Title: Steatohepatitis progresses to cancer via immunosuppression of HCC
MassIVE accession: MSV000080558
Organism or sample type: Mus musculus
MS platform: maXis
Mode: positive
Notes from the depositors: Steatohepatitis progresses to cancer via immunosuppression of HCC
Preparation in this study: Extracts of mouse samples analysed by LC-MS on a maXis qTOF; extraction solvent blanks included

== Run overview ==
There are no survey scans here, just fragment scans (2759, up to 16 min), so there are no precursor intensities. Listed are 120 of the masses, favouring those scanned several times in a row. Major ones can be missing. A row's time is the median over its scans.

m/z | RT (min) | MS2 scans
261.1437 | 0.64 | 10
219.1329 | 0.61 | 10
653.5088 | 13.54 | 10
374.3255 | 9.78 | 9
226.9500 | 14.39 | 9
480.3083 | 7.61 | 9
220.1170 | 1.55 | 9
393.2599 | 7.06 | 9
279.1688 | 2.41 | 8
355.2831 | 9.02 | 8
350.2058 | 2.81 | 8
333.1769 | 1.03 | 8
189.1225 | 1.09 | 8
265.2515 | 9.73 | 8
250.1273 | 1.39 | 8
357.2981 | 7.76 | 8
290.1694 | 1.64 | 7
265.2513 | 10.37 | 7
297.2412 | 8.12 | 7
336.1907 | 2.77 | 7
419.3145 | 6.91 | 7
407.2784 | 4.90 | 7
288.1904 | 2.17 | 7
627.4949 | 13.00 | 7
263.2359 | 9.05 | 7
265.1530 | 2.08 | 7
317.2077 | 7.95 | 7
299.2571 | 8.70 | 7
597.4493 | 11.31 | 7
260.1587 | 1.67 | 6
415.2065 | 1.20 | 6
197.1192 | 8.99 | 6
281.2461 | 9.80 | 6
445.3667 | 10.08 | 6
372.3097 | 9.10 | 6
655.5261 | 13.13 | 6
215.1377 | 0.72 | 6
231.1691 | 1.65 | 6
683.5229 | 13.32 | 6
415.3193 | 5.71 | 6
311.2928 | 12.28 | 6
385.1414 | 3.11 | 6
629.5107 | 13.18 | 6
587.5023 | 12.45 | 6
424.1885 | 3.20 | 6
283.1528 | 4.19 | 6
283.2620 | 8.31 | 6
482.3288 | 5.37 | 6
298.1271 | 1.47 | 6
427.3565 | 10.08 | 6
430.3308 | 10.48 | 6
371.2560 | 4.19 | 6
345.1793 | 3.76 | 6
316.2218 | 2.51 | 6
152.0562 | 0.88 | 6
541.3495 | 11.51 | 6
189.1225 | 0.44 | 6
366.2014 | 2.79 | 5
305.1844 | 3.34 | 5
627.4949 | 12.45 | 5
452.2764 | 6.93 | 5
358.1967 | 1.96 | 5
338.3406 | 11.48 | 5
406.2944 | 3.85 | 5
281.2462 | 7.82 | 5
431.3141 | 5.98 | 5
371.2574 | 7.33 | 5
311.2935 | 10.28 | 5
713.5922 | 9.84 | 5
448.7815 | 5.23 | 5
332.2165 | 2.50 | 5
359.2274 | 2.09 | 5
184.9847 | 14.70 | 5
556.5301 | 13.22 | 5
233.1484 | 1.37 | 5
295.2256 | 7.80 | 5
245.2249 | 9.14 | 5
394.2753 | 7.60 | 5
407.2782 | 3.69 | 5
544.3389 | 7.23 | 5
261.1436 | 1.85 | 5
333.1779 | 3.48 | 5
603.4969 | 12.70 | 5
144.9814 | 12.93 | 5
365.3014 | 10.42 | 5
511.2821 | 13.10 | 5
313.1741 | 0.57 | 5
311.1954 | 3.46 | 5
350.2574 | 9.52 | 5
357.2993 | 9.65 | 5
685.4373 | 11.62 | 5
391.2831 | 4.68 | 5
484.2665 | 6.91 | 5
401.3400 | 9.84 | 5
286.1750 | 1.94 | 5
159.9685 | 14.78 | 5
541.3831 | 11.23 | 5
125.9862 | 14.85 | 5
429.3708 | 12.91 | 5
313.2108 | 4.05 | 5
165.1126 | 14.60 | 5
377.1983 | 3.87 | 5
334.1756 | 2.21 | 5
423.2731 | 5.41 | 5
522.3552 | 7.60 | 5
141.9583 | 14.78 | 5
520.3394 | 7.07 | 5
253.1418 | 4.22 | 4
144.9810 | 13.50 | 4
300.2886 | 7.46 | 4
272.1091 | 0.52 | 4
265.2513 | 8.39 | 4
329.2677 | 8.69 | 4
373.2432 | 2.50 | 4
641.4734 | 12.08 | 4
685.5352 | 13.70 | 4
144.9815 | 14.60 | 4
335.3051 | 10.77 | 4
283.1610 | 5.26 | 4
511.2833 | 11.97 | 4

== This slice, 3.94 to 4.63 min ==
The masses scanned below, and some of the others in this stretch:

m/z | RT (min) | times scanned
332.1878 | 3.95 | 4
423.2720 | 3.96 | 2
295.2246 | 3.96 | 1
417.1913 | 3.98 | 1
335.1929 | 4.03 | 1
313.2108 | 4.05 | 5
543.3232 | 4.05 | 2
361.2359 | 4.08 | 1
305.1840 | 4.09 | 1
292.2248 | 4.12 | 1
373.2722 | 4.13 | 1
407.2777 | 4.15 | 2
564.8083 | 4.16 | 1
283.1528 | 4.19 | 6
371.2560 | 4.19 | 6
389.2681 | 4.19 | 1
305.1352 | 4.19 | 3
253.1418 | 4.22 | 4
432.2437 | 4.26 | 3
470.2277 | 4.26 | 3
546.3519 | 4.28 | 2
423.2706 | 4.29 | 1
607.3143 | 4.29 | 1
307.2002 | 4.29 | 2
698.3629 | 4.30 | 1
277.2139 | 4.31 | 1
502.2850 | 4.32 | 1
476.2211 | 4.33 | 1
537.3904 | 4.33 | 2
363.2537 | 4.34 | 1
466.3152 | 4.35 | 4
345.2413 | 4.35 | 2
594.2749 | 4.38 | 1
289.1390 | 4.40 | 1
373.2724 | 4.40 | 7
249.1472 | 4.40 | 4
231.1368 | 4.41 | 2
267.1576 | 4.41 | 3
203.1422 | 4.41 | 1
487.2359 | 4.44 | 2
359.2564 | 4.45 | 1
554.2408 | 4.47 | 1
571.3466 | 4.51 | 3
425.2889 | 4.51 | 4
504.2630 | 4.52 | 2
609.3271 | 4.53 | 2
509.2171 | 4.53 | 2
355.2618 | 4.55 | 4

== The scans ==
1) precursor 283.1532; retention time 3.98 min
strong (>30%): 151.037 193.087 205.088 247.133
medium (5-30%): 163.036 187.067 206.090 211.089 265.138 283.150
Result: Ion C15H23O5+, likely [M+H]+ of C15H22O5; structure open. Confidence 0.84.
Peaks:
247.133: C15H19O3+
193.087: C11H13O3+
151.037: C8H7O3+

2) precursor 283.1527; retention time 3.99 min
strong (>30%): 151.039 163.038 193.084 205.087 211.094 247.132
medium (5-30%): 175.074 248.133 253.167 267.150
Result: Ion C15H23O5+, likely [M+H]+ of C15H22O5; structure open. Confidence 0.74.
Peaks:
247.132: C15H19O3+
211.094: C11H15O4+
205.087: C12H13O3+
151.039: C8H7O3+

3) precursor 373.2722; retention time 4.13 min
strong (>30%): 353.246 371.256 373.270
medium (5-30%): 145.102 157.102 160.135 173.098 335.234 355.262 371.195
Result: Best ion formula, uncertain: C24H37O3+.

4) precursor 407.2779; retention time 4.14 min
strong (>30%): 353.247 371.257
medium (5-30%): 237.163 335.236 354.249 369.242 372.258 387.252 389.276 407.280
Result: Composition C24H39O5+; not identified further. Confidence 0.99. Class: Steroids and steroid derivatives.
Peaks:
407.280: C24H39O5+ (precursor)
371.257: C24H35O3+
353.247: C24H33O2+
335.236: C24H31O+

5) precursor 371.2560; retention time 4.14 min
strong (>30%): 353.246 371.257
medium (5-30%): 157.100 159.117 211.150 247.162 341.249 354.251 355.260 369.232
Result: Composition C24H35O3+; not identified further. Possibly formed in the source. Confidence 0.93.
Peaks:
371.257: C24H35O3+ (precursor)
353.246: C24H33O2+
341.249: C23H33O2+
159.117: C12H15+
157.100: C12H13+

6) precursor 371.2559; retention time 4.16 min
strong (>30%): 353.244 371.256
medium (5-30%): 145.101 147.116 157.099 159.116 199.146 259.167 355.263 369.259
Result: Ranked ion formulas (unconfirmed): C19H35N2O5+, score 0.31. Mass differences fit H2O to 353.244. Low-mass fragments fit 145.101 C11H13+.

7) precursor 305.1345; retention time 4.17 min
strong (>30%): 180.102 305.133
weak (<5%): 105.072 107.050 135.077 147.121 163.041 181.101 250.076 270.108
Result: Appears at about the same time as scan 1, and together they fit one molecule, C15H22O5, as [M+H]+ there and [M+Na]+ here. That would make the ion C15H22NaO5+.

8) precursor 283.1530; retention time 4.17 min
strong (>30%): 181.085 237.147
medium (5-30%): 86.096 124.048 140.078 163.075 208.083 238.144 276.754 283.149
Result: Ion C15H23O5+, likely [M+H]+ of C15H22O5; structure open. Confidence 0.80.
Peaks:
237.147: C14H21O3+
181.085: C10H13O3+
163.075: C10H11O2+

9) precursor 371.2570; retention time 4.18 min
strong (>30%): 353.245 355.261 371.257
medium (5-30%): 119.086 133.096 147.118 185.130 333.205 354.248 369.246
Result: Composition C24H35O3+; not identified further. Possibly formed in the source.

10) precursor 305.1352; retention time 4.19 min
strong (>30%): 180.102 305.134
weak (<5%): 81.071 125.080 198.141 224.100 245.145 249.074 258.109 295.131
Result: This mass peaks at the same time as that of scan 1, and the two masses fit one molecule, C15H22O5, as [M+H]+ there and [M+Na]+ here. The ion is then C15H22NaO5+.

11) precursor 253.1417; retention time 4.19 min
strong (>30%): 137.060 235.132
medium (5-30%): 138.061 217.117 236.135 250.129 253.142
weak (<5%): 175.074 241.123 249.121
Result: Ion C14H21O4+, likely [M+H]+ of C14H20O4; structure open. Confidence 0.96.
Chance of each structure for C14H20O4 [M+H]+:
8% 7-(3-hydroxy-5-methoxyphenyl)heptanoic acid, COc1cc(O)cc(CCCCCCC(=O)O)c1
3% COc1cc(CCCCCCC(=O)O)ccc1O (in silico)
89% other
Peaks:
253.142: C14H21O4+ (precursor)
235.132: C14H19O3+
137.060: C8H9O2+

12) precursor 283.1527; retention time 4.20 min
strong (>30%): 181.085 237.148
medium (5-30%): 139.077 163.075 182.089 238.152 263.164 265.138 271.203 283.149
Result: Ion C15H23O5+, likely [M+H]+ of C15H22O5; structure open. Confidence 0.84.
Peaks:
237.148: C14H21O3+
181.085: C10H13O3+
163.075: C10H11O2+

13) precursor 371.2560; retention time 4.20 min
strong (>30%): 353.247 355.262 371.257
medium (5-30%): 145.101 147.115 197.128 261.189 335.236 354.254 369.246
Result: Composition C24H35O3+; not identified further. Possibly formed in the source. Confidence 0.99.
Peaks:
371.257: C24H35O3+ (precursor)
353.247: C24H33O2+
335.236: C24H31O+
145.101: C11H13+

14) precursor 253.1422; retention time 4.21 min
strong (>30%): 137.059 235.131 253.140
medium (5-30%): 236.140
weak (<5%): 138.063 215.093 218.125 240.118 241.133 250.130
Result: Ion C14H21O4+, likely [M+H]+ of C14H20O4; structure open. Confidence 0.84.
Chance of each structure for C14H20O4 [M+H]+:
11% COc1cc(CCCCCCC(=O)O)ccc1O (in silico)
4% ethyl 2-[(3-hydroxy-4-methoxyphenyl)methyl]butanoate, CCOC(=O)C(CC)Cc1ccc(OC)c(O)c1
4% 7-(2-hydroxy-4-methoxyphenyl)heptanoic acid, COc1ccc(CCCCCCC(=O)O)c(O)c1
81% other
Peaks:
253.140: C14H21O4+ (precursor)
235.131: C14H19O3+
137.059: C8H9O2+

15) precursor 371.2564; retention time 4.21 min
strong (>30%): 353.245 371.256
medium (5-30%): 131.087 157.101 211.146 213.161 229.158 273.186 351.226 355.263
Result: Composition C24H35O3+; not identified further. Confidence 1.00. Class: Steroids and steroid derivatives. Possibly formed in the source.
Peaks:
371.256: C24H35O3+ (precursor)
353.245: C24H33O2+
273.186: C18H25O2+
229.158: C16H21O+
211.146: C16H19+
157.101: C12H13+

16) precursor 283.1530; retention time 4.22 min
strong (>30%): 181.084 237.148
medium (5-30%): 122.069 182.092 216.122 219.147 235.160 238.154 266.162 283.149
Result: Ion C15H23O5+, likely [M+H]+ of C15H22O5; structure open. Confidence 0.81.
Peaks:
237.148: C14H21O3+
181.084: C10H13O3+

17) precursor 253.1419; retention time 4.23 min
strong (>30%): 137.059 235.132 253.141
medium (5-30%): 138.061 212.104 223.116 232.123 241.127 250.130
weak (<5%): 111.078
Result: Ion C14H21O4+, likely [M+H]+ of C14H20O4; structure open. This scan alone may not settle the call. Confidence 0.72.
Peaks:
253.141: C14H21O4+ (precursor)
235.132: C14H19O3+
137.059: C8H9O2+

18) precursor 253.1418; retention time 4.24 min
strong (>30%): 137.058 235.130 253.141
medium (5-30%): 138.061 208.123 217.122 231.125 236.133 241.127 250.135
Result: Ion C14H21O4+, likely [M+H]+ of C14H20O4; structure open. This scan alone may not settle the call. Confidence 0.72.
Peaks:
253.141: C14H21O4+ (precursor)
217.122: C14H17O2+
137.058: C8H9O2+

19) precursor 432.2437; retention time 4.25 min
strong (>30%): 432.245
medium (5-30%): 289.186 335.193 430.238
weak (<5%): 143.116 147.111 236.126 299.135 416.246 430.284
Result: Ion C21H35N3NaO5+, likely [M+Na]+ of C21H35N3O5; structure open. Another ion of the same compound would help confirm this. Confidence 0.73.
Peaks:
432.245: C21H35N3NaO5+ (precursor)
299.135: C15H20N2NaO3+
289.186: C15H26N2NaO2+
147.111: C6H15N2O2+

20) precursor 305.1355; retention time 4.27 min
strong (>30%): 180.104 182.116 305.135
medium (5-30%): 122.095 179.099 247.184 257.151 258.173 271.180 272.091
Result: This mass peaks at the same time as that of scan 1, and the two masses fit one molecule, C15H22O5, as [M+H]+ there and [M+Na]+ here. The ion is then C15H22NaO5+.

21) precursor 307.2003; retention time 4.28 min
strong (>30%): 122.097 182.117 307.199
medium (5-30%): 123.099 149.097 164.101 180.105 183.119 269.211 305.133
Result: Best ion formula, uncertain: C17H27N2O3+. This scan alone may not settle the call. Confidence 0.84.
Peaks:
307.199: C17H27N2O3+ (precursor)
182.117: C10H16NO2+
149.097: C10H13O+
122.097: C8H12N+

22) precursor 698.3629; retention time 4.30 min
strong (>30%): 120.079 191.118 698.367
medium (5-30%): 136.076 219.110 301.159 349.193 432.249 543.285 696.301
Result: Low-mass fragments fit 136.076 C8H10NO+. Possible markers: 136.076 (tyrosine immonium).

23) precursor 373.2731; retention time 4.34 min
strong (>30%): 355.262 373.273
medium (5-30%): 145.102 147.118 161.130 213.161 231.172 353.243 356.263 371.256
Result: Composition C24H37O3+; not identified further. Confidence 0.98. Class: Steroids and steroid derivatives.
Peaks:
373.273: C24H37O3+ (precursor)
355.262: C24H35O2+
231.172: C16H23O+
213.161: C16H21+
145.102: C11H13+

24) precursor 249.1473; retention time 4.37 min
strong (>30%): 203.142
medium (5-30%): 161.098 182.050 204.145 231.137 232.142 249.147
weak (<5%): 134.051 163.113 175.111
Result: Composition C15H21O3+; not identified further. Confidence 1.00.
Peaks:
249.147: C15H21O3+ (precursor)
231.137: C15H19O2+
203.142: C14H19O+

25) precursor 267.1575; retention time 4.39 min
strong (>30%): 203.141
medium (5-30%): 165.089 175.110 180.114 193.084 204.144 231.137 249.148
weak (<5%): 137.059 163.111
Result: Composition C15H23O4+; not identified further. Confidence 1.00.
Peaks:
249.148: C15H21O3+
231.137: C15H19O2+
203.141: C14H19O+
193.084: C11H13O3+
175.110: C12H15O+
165.089: C10H13O2+
137.059: C8H9O2+

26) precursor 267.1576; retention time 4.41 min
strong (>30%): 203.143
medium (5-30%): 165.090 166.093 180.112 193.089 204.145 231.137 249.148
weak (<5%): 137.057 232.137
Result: Ion C15H23O4+, likely [M+H]+ of C15H22O4; structure open. Confidence 0.91.
Peaks:
249.148: C15H21O3+
231.137: C15H19O2+
203.143: C14H19O+
165.090: C10H13O2+

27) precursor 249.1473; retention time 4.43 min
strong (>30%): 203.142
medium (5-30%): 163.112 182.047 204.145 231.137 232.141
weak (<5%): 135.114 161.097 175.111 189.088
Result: Appears at about the same time as scan 26, and the two masses fit one molecule, C15H22O4, as [M+H]+ there and [M+H-H2O]+ here. That would make the ion C15H21O3+.
Peaks:
231.137: C15H19O2+
203.142: C14H19O+
175.111: C12H15O+
163.112: C11H15O+

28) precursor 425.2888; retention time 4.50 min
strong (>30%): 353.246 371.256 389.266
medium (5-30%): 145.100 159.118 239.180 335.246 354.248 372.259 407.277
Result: Ion C24H41O6+, likely [M+H]+ of C24H40O6; structure open. Confidence 0.94. Class: Steroids and steroid derivatives.
Peaks:
407.277: C24H39O5+
389.266: C24H37O4+
371.256: C24H35O3+
353.246: C24H33O2+
159.118: C12H15+
145.100: C11H13+

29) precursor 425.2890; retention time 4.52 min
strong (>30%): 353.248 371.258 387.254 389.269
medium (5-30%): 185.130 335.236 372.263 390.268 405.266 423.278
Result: Ion C24H41O6+, likely [M+H]+ of C24H40O6; structure open. Confidence 0.95. Class: Steroids and steroid derivatives.
Peaks:
389.269: C24H37O4+
371.258: C24H35O3+
353.248: C24H33O2+
335.236: C24H31O+
185.130: C14H17+

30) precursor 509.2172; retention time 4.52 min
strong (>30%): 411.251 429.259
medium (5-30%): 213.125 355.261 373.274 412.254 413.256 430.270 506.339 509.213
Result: Ion C24H38NaO8S+, likely [M+Na]+ of C24H38O8S; structure open. Confidence 0.93. Class: Steroids and steroid derivatives.
Chance of each structure for C24H38O8S [M+Na]+:
13% CC(CCC(=O)O)C1CCC2C3C(O)CC4CC(OS(=O)(=O)O)CCC4(C)C3CC(=O)C12C (in silico)
13% CC(CCC(=O)O)C1CCC2C3C(OS(=O)(=O)O)CC4CC(=O)CCC4(C)C3CC(O)C12C
3% CC(CCC(=O)O)C1CCC2C3C(=O)CC4CC(O)CCC4(C)C3CC(OS(=O)(=O)O)C12C (in silico)
71% other
Peaks:
509.213: C24H38NaO8S+ (precursor)
429.259: C24H38NaO5+
411.251: C24H36NaO4+
355.261: C22H36NaO2+

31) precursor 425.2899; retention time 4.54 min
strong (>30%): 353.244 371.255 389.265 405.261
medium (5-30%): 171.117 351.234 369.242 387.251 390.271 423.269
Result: Ion C24H41O6+, likely [M+H]+ of C24H40O6; structure open. Confidence 0.94. Class: Steroids and steroid derivatives.
Peaks:
389.265: C24H37O4+
371.255: C24H35O3+
353.244: C24H33O2+
171.117: C13H15+

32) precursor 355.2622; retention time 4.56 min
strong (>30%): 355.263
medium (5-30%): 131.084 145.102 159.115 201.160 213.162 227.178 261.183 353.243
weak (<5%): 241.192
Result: Composition C24H35O2+; not identified further. Possibly formed in the source. Confidence 0.93.
Peaks:
355.263: C24H35O2+ (precursor)
261.183: C17H25O2+
227.178: C17H23+
213.162: C16H21+
159.115: C12H15+
131.084: C10H11+

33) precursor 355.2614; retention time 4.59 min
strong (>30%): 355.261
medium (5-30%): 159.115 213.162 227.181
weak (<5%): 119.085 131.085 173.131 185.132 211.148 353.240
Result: Composition C24H35O2+; not identified further. Confidence 1.00. Class: Steroids and steroid derivatives. Possibly formed in the source.
Peaks:
355.261: C24H35O2+ (precursor)
213.162: C16H21+
211.148: C16H19+
185.132: C14H17+
173.131: C13H17+
159.115: C12H15+
131.085: C10H11+
119.085: C9H11+

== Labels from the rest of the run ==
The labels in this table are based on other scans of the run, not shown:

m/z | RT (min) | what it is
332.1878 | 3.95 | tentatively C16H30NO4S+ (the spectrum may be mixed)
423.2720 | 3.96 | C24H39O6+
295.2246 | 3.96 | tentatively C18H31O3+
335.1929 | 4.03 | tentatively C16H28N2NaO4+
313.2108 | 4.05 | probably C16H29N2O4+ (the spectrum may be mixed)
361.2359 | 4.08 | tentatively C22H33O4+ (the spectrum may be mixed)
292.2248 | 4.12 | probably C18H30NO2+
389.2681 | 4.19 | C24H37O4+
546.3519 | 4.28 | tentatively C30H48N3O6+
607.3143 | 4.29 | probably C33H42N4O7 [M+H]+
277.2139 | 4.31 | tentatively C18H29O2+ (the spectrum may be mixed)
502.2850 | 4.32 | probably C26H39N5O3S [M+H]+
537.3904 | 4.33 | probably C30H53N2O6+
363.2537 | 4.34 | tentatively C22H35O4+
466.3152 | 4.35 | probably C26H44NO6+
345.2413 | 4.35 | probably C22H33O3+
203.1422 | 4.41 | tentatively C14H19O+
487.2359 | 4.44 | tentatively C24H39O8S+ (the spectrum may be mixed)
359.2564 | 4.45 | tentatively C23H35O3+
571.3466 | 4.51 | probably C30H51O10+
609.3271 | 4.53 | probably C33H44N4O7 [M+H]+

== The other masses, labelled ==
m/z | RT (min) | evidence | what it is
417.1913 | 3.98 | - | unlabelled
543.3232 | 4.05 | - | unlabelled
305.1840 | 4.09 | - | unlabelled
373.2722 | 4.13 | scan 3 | tentatively C24H37O3+
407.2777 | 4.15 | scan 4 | C24H39O5+
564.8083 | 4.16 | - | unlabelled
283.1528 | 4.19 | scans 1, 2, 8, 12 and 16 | probably C15H22O5 [M+H]+
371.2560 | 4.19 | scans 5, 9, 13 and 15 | C24H35O3+
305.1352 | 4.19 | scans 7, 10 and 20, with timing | probably [M+Na]+ of the molecule that gives 283.1528 (C15H22O5)
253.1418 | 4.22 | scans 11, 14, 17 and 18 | probably C14H20O4 [M+H]+
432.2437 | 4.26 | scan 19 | probably C21H35N3O5 [M+Na]+
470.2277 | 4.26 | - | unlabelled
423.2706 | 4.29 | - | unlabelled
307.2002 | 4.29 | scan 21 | tentatively C17H27N2O3+
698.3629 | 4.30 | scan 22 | unlabelled
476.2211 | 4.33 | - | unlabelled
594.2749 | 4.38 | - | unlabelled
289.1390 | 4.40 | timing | probably [M+Na]+ of the molecule that gives 267.1576 (C15H22O4)
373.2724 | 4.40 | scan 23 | C24H37O3+
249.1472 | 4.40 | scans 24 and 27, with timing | probably [M+H-H2O]+ of the molecule that gives 267.1576 (C15H22O4)
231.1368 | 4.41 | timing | probably [M+H-2H2O]+ of the molecule that gives 267.1576 (C15H22O4)
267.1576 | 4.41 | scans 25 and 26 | probably C15H22O4 [M+H]+
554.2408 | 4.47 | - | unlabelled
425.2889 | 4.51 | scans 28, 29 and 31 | probably C24H40O6 [M+H]+
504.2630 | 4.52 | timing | probably [M+NH4]+ of the molecule that gives 509.2171 (C24H38O8S)
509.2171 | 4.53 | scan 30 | probably C24H38O8S [M+Na]+
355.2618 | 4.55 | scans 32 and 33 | C24H35O2+

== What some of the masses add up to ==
- At 4.19 min, 2 masses probably come from one molecule, C15H22O5: 283.1528 [M+H]+ and 305.1352 [M+Na]+.
- At 4.41 min, 4 masses probably come from one molecule, C15H22O4: 267.1576 [M+H]+, 289.1390 [M+Na]+, 249.1472 [M+H-H2O]+ and 231.1368 [M+H-2H2O]+.
- At 4.53 min, 2 masses probably come from one molecule, C24H38O8S: 509.2171 [M+Na]+ and 504.2630 [M+NH4]+.